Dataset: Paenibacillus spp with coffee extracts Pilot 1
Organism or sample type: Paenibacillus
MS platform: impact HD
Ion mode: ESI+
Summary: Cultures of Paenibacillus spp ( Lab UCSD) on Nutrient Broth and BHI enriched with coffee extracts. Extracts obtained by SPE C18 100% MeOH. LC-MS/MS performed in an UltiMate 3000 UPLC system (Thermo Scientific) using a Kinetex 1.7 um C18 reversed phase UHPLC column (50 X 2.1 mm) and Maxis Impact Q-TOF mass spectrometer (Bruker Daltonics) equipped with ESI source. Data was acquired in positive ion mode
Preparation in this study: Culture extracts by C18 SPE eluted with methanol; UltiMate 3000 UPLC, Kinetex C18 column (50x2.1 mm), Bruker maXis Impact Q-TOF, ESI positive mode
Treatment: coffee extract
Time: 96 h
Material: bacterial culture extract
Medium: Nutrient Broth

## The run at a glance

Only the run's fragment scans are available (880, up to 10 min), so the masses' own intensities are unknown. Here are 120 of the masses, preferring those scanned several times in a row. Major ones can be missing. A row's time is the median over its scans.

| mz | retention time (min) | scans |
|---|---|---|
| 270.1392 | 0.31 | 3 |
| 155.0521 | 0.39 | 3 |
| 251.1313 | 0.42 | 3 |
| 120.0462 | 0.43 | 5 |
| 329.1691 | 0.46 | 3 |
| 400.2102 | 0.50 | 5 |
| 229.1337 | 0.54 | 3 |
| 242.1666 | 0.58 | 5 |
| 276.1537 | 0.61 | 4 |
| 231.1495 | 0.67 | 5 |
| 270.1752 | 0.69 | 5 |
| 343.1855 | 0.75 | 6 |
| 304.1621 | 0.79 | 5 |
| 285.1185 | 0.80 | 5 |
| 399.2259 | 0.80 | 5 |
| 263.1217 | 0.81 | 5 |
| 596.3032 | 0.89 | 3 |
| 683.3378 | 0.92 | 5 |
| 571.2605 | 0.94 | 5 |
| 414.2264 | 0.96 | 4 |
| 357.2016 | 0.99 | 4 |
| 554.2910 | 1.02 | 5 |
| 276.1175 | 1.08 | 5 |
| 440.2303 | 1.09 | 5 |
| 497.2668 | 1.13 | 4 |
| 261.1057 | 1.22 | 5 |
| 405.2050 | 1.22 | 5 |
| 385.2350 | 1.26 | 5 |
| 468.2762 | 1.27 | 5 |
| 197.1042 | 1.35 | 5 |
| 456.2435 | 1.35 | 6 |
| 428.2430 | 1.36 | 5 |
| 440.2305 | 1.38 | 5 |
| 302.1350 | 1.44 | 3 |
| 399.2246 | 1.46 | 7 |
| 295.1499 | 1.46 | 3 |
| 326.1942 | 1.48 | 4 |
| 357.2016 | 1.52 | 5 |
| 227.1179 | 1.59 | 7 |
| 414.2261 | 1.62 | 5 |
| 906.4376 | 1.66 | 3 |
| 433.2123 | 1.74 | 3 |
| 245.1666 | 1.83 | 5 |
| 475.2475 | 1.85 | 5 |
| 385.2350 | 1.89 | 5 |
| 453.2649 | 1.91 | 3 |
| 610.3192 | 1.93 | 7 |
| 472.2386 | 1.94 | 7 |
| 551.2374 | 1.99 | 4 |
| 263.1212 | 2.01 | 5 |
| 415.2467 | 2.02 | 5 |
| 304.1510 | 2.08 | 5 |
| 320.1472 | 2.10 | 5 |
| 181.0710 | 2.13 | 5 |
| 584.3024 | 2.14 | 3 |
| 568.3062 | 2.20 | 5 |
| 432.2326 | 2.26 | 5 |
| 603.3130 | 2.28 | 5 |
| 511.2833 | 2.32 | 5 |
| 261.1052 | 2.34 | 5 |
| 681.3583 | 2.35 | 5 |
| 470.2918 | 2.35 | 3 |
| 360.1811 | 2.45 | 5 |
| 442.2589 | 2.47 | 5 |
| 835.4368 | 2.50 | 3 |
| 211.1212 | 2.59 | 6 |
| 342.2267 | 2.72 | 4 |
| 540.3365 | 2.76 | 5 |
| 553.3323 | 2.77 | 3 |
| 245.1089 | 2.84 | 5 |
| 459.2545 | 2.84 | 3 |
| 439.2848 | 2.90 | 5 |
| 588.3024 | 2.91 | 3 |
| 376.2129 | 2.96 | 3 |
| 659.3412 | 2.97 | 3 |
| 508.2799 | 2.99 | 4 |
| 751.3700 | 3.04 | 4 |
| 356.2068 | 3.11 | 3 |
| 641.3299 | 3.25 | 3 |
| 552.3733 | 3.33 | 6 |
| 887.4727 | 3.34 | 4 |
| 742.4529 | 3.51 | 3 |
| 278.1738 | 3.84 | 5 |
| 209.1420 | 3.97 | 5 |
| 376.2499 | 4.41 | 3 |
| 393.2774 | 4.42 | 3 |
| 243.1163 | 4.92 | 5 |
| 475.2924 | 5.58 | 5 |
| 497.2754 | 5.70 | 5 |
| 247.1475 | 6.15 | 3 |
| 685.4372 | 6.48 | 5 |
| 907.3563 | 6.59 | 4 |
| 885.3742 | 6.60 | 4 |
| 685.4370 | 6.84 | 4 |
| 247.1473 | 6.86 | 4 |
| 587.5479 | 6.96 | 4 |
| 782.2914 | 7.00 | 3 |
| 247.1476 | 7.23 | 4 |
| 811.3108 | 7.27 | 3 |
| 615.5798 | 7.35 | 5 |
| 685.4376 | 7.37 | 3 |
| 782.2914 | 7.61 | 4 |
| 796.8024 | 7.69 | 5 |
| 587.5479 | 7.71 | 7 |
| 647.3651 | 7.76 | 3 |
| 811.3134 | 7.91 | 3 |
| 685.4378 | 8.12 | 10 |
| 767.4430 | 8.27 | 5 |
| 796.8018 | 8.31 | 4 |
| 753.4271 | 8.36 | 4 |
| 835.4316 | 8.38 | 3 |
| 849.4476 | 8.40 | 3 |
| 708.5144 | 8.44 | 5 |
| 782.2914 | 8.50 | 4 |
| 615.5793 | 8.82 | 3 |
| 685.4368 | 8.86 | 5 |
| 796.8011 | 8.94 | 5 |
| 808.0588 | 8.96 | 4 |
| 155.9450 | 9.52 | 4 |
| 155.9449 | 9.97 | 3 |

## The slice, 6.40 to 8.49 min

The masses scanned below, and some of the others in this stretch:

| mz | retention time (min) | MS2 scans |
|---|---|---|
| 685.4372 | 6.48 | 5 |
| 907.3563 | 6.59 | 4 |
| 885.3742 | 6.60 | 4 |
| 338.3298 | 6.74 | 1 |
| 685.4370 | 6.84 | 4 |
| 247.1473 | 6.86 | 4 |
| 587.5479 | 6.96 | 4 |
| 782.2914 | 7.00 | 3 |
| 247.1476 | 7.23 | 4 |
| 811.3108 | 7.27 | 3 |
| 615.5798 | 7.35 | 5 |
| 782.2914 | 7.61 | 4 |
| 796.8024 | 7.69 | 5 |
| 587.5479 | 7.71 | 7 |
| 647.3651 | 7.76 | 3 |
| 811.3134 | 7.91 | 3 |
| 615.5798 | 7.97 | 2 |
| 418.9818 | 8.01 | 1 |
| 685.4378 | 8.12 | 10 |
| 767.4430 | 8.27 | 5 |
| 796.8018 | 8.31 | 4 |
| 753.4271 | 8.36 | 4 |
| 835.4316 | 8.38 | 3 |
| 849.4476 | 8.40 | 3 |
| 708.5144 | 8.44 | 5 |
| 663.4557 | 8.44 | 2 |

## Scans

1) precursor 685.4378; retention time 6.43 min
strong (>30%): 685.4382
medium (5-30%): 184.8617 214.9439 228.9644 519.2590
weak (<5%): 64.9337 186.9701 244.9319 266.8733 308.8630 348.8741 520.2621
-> The ion is C42H63NaO4P+. This ion alone may not settle the call.

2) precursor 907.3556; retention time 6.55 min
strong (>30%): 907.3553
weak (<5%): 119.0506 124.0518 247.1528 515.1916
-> Tentative composition C42H60NaO20+. A better scan would help confirm this. Confidence 0.70.
Annotated peaks: 124.0518 C7H8O2+•; 247.1528 C12H23O5+; 515.1916 C27H31O10+; 907.3553 precursor

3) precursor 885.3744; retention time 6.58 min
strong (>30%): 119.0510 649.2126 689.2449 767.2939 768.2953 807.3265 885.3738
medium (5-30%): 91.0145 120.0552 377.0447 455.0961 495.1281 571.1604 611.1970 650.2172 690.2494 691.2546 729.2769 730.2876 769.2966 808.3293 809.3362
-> Tentative composition C42H61O20+. This ion alone may not settle the call.

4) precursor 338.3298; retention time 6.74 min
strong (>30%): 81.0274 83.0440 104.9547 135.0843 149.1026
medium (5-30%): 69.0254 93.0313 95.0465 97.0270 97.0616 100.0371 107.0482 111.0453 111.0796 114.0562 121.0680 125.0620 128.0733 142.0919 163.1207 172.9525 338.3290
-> Unknown.

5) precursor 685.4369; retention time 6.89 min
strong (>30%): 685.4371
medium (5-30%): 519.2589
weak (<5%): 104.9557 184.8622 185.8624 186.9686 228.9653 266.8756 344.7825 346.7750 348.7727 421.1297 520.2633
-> Tentative composition C42H63NaO4P+. This ion alone may not settle the call.

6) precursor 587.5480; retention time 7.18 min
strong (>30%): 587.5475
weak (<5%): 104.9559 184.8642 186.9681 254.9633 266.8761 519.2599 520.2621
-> Likely inorganic or metal-containing ion. A better scan would help confirm this. Confidence 0.78.

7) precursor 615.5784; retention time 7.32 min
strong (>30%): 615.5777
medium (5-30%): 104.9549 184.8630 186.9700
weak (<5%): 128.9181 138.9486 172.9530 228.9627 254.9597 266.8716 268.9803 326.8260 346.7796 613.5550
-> Likely inorganic or metal-containing ion. Confidence 0.65.

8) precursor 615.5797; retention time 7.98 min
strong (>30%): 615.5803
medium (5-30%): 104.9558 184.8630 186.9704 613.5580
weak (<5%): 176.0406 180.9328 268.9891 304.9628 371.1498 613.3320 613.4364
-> Likely inorganic or metal-containing ion. Confidence 0.65.

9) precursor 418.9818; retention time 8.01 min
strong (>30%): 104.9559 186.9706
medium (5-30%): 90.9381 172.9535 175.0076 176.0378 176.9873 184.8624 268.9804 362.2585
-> Likely inorganic or metal-containing ion. Confidence 0.80.

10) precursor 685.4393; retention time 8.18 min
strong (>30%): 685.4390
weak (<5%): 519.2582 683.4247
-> Tentative composition C42H63NaO4P+. This ion alone may not settle the call.

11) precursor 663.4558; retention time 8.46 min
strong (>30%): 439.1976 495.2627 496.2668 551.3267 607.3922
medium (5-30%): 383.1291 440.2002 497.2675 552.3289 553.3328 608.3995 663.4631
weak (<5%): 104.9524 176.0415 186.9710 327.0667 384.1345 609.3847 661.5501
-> Tentative composition C42H64O4P+. This spectrum alone may not be enough to confirm it.

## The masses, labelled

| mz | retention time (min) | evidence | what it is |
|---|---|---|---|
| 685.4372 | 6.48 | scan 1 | probably C42H63NaO4P+ |
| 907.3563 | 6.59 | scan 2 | tentatively C42H60NaO20+ |
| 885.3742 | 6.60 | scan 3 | tentatively C42H61O20+ |
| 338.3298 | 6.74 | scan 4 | unknown |
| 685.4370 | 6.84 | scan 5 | tentatively C42H63NaO4P+ |
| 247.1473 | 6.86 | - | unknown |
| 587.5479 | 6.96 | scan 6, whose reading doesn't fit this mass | unknown |
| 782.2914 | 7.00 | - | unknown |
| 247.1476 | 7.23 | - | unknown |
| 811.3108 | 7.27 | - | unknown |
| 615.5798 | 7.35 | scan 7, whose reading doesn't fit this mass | unknown |
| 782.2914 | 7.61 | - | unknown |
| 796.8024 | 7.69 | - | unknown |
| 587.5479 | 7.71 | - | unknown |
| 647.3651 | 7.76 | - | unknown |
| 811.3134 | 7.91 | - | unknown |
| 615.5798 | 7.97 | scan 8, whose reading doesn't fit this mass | unknown |
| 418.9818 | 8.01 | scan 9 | probably an inorganic or metal-containing ion |
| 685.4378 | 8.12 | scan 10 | tentatively C42H63NaO4P+ |
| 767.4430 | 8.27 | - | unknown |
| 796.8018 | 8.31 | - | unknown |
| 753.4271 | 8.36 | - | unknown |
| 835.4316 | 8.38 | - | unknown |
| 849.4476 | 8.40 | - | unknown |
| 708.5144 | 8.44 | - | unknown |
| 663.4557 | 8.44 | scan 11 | tentatively C42H64O4P+ |